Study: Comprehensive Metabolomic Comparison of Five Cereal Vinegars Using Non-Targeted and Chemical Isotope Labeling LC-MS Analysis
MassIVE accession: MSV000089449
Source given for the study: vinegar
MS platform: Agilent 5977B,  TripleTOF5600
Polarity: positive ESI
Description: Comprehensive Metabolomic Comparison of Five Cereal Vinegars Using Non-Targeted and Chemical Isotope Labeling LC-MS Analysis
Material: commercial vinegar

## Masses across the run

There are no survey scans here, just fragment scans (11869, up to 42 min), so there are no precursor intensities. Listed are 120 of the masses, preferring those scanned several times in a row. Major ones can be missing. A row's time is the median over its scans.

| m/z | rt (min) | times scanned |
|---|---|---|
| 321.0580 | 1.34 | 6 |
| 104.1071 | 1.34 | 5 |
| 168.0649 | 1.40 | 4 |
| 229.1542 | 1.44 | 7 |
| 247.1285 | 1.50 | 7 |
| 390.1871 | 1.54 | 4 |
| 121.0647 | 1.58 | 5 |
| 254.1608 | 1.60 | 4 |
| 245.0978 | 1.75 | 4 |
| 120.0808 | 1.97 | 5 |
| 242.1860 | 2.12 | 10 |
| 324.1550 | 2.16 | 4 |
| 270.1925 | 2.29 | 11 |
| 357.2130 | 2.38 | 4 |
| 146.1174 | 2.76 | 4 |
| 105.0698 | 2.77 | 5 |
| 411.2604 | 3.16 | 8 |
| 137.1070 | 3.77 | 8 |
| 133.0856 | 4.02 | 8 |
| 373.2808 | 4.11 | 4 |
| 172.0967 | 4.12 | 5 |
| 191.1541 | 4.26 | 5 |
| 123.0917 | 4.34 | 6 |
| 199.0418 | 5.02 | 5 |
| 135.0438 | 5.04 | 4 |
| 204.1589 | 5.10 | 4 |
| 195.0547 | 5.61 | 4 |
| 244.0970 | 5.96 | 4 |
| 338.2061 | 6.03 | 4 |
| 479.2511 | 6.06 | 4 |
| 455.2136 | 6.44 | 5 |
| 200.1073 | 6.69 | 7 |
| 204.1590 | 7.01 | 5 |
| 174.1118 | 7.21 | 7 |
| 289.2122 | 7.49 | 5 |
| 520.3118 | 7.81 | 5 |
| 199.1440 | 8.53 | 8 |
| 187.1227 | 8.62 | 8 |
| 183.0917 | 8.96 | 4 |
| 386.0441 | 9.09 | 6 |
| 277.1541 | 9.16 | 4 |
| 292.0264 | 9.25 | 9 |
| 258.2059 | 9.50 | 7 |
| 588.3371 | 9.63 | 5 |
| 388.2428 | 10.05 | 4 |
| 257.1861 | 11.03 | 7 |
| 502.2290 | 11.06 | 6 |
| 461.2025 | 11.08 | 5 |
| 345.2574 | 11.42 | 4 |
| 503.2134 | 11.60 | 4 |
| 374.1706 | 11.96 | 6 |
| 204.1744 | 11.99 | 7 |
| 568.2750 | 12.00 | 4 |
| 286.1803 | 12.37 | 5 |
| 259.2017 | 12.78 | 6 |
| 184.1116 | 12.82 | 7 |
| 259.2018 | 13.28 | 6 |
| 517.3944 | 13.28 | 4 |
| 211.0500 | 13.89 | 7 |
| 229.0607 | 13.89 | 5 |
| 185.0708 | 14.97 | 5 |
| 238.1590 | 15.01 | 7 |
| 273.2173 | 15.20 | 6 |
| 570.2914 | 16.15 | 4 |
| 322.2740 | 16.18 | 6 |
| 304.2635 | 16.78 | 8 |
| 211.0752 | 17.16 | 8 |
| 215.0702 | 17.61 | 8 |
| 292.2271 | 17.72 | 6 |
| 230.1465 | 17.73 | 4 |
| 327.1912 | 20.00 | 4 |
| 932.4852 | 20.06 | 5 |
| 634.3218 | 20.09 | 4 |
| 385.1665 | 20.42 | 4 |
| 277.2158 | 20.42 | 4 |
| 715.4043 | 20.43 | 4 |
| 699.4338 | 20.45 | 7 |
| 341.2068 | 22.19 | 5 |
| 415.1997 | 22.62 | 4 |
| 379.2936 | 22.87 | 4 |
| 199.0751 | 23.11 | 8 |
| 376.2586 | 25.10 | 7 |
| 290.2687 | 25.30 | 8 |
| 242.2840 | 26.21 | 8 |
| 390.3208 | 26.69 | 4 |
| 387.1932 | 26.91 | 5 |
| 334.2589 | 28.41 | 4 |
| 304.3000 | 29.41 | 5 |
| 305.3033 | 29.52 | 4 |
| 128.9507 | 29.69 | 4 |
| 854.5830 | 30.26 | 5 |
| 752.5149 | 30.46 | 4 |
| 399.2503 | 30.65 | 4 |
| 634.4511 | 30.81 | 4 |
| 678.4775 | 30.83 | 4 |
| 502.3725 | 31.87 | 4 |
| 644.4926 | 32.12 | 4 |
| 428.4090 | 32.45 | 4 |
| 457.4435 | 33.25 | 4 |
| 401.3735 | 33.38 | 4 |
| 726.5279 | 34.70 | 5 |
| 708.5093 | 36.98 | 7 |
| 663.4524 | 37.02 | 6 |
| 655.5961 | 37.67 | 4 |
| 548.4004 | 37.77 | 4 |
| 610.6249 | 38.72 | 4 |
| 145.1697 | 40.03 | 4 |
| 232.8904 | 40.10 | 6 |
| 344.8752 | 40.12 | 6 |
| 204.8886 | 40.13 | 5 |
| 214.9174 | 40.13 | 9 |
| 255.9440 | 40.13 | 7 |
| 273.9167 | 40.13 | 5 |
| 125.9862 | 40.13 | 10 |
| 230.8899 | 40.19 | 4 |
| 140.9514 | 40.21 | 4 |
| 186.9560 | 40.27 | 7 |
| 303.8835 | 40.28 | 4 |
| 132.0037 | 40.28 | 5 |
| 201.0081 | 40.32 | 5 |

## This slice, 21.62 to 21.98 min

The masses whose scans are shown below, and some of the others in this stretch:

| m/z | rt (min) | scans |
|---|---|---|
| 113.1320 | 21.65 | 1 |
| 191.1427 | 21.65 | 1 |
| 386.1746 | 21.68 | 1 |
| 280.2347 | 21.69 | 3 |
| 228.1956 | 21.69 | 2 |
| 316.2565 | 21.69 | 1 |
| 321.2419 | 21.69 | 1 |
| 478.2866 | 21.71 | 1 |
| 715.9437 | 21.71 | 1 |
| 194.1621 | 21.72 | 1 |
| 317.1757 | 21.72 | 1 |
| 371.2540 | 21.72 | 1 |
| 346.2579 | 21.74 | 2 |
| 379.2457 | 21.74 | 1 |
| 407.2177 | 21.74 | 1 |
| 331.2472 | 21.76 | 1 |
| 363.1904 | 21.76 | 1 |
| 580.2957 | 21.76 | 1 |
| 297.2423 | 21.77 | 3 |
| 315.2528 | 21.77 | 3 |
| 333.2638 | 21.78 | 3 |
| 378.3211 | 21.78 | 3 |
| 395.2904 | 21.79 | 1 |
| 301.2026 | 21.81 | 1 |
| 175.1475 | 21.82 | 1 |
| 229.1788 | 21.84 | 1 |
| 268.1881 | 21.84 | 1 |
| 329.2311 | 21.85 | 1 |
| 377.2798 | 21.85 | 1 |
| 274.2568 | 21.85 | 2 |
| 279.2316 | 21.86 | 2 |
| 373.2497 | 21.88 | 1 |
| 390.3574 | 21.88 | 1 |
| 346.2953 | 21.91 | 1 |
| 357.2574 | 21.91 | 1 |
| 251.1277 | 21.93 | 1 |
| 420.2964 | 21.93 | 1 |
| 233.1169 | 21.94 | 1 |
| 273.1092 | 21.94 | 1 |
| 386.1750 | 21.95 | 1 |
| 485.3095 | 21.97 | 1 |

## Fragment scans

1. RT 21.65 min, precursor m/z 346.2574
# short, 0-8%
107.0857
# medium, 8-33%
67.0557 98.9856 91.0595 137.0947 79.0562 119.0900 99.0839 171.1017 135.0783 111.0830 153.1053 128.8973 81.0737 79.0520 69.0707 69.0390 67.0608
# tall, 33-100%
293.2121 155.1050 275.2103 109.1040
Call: The ion is C18H36NO5+. Some main peaks are unassigned, so the spectrum may be mixed.

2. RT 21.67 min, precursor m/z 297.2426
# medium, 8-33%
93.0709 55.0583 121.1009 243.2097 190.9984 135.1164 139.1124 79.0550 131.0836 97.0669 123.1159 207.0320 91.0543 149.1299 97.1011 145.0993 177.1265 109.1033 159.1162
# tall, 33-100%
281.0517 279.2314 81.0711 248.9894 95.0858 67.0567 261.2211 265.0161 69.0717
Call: Ion formula probably C18H33O3+. Some main peaks are unassigned, so the spectrum may be mixed.

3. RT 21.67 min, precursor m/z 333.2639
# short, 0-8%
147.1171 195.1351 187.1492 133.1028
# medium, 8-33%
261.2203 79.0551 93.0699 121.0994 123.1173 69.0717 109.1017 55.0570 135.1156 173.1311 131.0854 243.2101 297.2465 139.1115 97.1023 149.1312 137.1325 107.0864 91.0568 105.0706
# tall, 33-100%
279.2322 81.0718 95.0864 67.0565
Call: Ion formula probably C18H37O5+. This ion alone may not settle the call. Estimated probability 0.83.
Peaks:
- 279.2322 = C18H31O2+ (3 H2O lost)
- 261.2203 = C18H29O+
- 243.2101 = C18H27+
- 147.1171 = C11H15+
- 139.1115 = C9H15O+
- 137.1325 = C10H17+
- 135.1156 = C10H15+
- 131.0854 = C10H11+
- 123.1173 = C9H15+
- 109.1017 = C8H13+
- 107.0864 = C8H11+
- 105.0706 = C8H9+
- 97.1023 = C7H13+
- 95.0864 = C7H11+
- 93.0699 = C7H9+
- 79.0551 = C6H7+

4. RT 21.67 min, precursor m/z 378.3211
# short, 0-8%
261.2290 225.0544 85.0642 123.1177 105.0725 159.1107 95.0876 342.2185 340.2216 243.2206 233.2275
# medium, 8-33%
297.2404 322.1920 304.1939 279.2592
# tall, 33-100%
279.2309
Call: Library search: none. Tentative formulas, best first: C20H44NO5+ 0.54. If C20H44NO5+: assigned product ions: 297.2404 C18H33O3+, 279.2309 C18H31O2+, 123.1177 C9H15+, 85.0642 C5H9O+.

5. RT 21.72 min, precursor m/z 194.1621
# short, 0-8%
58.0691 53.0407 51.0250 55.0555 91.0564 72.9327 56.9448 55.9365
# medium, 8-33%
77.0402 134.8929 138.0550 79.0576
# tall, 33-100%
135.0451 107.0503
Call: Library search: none. No formula scored well. By mass alone: 55.0555 C4H7+.

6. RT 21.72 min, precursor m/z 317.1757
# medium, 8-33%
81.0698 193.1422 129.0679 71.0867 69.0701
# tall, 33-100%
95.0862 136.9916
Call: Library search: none. Tentative formulas, best first: C14H30NaO4S+ 0.12. By mass alone: 95.0862 C7H11+, 81.0698 C6H9+, 71.0867 C5H11+, 69.0701 C5H9+.

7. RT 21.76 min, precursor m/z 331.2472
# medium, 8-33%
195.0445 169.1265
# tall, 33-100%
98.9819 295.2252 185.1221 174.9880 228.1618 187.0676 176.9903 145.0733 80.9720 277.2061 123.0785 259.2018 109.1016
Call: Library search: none. No formula scored well. Losses from the precursor: 2 H2O to 295.2252. By mass alone: 109.1016 C8H13+.

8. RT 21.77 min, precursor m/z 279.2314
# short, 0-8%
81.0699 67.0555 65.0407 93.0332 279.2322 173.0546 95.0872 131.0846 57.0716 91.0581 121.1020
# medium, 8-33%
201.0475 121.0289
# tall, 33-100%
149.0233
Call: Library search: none. No formula scored well. By mass alone: 81.0699 C6H9+, 67.0555 C5H7+.

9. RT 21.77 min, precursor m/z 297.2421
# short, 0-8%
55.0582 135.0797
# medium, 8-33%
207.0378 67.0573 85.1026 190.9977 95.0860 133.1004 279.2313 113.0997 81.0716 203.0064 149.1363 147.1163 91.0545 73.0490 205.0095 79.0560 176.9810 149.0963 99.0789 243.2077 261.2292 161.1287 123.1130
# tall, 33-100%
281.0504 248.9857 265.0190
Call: Ion formula probably C18H33O3+. The call may need more than this one scan. Some main peaks are unassigned, so the spectrum may be mixed.

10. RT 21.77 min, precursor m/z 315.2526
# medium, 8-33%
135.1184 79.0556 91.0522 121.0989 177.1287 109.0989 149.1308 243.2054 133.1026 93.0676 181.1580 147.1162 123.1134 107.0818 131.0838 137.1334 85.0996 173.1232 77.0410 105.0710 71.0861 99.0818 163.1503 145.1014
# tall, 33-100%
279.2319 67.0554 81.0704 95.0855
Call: C18H35O4+; most likely C18H34O4 as [M+H]+. No structure assigned. Estimated probability 0.86. Class: Fatty Acyls. This scan alone may not settle the call.
Peaks:
- 279.2319 = C18H31O2+ (2 H2O lost)
- 181.1580 = C12H21O+ (C6H14O3 lost)
- 147.1162 = C11H15+
- 145.1014 = C11H13+
- 137.1334 = C10H17+ (C8H18O4 lost)
- 133.1026 = C10H13+
- 105.0710 = C8H9+
- 99.0818 = C6H11O+
- 95.0855 = C7H11+
- 81.0704 = C6H9+
- 71.0861 = C5H11+
- 67.0554 = C5H7+

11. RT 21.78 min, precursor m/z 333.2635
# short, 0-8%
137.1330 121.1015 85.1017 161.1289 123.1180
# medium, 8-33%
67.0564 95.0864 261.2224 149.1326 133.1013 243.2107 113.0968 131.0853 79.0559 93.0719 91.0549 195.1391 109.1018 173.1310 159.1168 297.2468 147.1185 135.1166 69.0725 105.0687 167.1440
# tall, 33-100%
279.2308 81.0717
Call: Ion formula probably C18H37O5+. This ion alone may not settle the call. Estimated probability 0.82.
Peaks:
- 279.2308 = C18H31O2+ (3 H2O lost)
- 261.2224 = C18H29O+
- 243.2107 = C18H27+
- 167.1440 = C11H19O+
- 159.1168 = C12H15+
- 149.1326 = C11H17+
- 137.1330 = C10H17+
- 135.1166 = C10H15+
- 133.1013 = C10H13+
- 131.0853 = C10H11+
- 123.1180 = C9H15+
- 121.1015 = C9H13+
- 113.0968 = C7H13O+
- 109.1018 = C8H13+
- 105.0687 = C8H9+
- 95.0864 = C7H11+
- 91.0549 = C7H7+
- 85.1017 = C6H13+

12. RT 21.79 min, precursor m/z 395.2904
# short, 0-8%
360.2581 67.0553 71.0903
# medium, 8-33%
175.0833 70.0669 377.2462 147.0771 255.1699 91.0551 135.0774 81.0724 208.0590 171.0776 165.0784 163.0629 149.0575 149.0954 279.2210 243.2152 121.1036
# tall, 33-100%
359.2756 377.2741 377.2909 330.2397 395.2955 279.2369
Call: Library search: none. No formula scored well. By mass alone: 91.0551 C7H7+, 67.0553 C5H7+. Often a marker: 91.0551 (benzyl or tropylium); isomers are possible.

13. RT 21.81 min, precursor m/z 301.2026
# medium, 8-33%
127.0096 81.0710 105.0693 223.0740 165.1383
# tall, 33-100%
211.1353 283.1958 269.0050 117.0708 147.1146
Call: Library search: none. No formula scored well. By mass alone: 81.0710 C6H9+.

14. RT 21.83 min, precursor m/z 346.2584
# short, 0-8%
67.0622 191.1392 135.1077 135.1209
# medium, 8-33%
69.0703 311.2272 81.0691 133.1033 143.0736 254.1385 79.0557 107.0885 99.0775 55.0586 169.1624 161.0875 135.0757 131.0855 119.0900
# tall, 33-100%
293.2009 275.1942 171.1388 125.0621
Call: Ion formula probably C18H36NO5+. Some main peaks are unassigned, so the spectrum may be mixed.

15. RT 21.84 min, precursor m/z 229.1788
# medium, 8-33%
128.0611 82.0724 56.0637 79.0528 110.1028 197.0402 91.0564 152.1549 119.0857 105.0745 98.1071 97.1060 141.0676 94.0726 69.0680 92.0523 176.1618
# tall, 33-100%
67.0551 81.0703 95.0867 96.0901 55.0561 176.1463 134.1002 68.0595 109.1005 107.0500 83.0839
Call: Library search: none. Tentative formulas, best first: C13H25O3+ 0.26. By mass alone: 81.0703 C6H9+, 67.0551 C5H7+.

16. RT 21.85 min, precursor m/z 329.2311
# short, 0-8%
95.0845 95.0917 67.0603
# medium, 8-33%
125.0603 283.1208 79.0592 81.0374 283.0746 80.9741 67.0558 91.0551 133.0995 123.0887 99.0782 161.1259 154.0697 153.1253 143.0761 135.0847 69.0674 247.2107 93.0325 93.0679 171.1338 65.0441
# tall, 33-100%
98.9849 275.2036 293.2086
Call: C18H33O5+; most likely C18H32O5 as [M+H]+. No structure assigned. Some main peaks are unassigned, so the spectrum may be mixed.

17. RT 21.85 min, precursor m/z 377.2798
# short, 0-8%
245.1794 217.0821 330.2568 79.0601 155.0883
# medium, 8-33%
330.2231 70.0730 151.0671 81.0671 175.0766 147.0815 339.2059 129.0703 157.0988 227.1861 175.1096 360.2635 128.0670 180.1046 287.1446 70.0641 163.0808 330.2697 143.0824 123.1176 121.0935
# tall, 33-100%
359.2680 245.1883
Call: Ion formula probably C22H37N2O3+.

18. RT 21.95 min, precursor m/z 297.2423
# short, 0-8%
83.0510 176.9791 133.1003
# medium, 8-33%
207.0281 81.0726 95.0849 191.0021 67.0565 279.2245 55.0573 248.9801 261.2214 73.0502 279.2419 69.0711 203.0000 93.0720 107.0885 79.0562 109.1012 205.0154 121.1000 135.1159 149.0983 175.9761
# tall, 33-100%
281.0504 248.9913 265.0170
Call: Ion formula probably C18H33O3+. The call may need more than this one scan. Some main peaks are unassigned, so the spectrum may be mixed.

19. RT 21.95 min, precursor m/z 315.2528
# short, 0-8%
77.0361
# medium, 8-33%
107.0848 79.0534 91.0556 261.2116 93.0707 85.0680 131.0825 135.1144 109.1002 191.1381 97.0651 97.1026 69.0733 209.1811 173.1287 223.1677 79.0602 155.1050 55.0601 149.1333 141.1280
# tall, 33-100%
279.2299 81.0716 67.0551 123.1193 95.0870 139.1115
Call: Ion formula probably C18H35O4+. This ion alone may not settle the call. Estimated probability 0.52.
Peaks:
- 279.2299 = C18H31O2+ (2 H2O lost)
- 149.1333 = C11H17+
- 141.1280 = C9H17O+ (C9H18O3 lost)
- 139.1115 = C9H15O+ (C9H20O3 lost)
- 109.1002 = C8H13+
- 107.0848 = C8H11+
- 97.0651 = C6H9O+
- 93.0707 = C7H9+
- 91.0556 = C7H7+
- 79.0534 = C6H7+
- 67.0551 = C5H7+

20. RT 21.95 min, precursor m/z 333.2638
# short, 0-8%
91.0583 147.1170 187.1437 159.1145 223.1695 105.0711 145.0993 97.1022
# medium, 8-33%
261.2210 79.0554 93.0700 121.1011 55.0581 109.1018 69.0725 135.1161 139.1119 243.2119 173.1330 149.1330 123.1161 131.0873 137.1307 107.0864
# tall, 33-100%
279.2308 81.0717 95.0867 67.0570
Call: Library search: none. No formula scored well. By mass alone: 173.1330 C13H17+, 149.1330 C11H17+, 147.1170 C11H15+, 121.1011 C9H13+, 109.1018 C8H13+, 107.0864 C8H11+, 105.0711 C8H9+, 97.1022 C7H13+, 95.0867 C7H11+, 93.0700 C7H9+, 79.0554 C6H7+.

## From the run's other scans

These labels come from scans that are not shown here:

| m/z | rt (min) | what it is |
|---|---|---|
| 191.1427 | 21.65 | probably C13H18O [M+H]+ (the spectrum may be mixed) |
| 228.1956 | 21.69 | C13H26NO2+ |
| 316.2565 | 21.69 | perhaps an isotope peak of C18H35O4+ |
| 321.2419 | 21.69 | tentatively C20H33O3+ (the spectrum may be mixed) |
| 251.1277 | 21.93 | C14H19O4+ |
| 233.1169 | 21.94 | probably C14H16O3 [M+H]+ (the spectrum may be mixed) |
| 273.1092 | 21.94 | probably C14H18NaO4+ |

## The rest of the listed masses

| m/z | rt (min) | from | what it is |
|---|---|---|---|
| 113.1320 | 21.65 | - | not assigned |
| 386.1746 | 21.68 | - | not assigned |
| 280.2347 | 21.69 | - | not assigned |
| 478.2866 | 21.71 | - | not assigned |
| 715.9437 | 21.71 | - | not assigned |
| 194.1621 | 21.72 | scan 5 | not assigned |
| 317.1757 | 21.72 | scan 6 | not assigned |
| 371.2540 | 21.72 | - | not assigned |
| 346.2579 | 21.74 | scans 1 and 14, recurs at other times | probably C18H36NO5+ (the spectrum may be mixed) (perhaps background, or a peak's tail) |
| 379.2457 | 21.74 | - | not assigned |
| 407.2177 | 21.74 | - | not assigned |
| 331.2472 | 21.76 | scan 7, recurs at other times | not assigned (perhaps background, or a peak's tail) |
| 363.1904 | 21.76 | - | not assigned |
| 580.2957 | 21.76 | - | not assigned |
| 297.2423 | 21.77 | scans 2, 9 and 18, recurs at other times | tentatively C18H33O3+ (the spectrum may be mixed) (perhaps background, or a peak's tail) |
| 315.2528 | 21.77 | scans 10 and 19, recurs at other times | probably C18H34O4 [M+H]+ (perhaps background, or a peak's tail) |
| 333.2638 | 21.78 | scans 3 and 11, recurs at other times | tentatively C18H37O5+ (perhaps background, or a peak's tail) |
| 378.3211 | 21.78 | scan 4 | not assigned |
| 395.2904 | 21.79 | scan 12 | not assigned |
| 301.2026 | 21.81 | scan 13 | not assigned |
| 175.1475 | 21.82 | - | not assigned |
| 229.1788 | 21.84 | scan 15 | not assigned |
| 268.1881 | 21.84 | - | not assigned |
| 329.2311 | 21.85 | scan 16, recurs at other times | probably C18H32O5 [M+H]+ (the spectrum may be mixed) (perhaps background, or a peak's tail) |
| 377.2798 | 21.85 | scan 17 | tentatively C22H37N2O3+ |
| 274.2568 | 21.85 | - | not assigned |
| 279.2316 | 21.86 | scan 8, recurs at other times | not assigned (perhaps background, or a peak's tail) |
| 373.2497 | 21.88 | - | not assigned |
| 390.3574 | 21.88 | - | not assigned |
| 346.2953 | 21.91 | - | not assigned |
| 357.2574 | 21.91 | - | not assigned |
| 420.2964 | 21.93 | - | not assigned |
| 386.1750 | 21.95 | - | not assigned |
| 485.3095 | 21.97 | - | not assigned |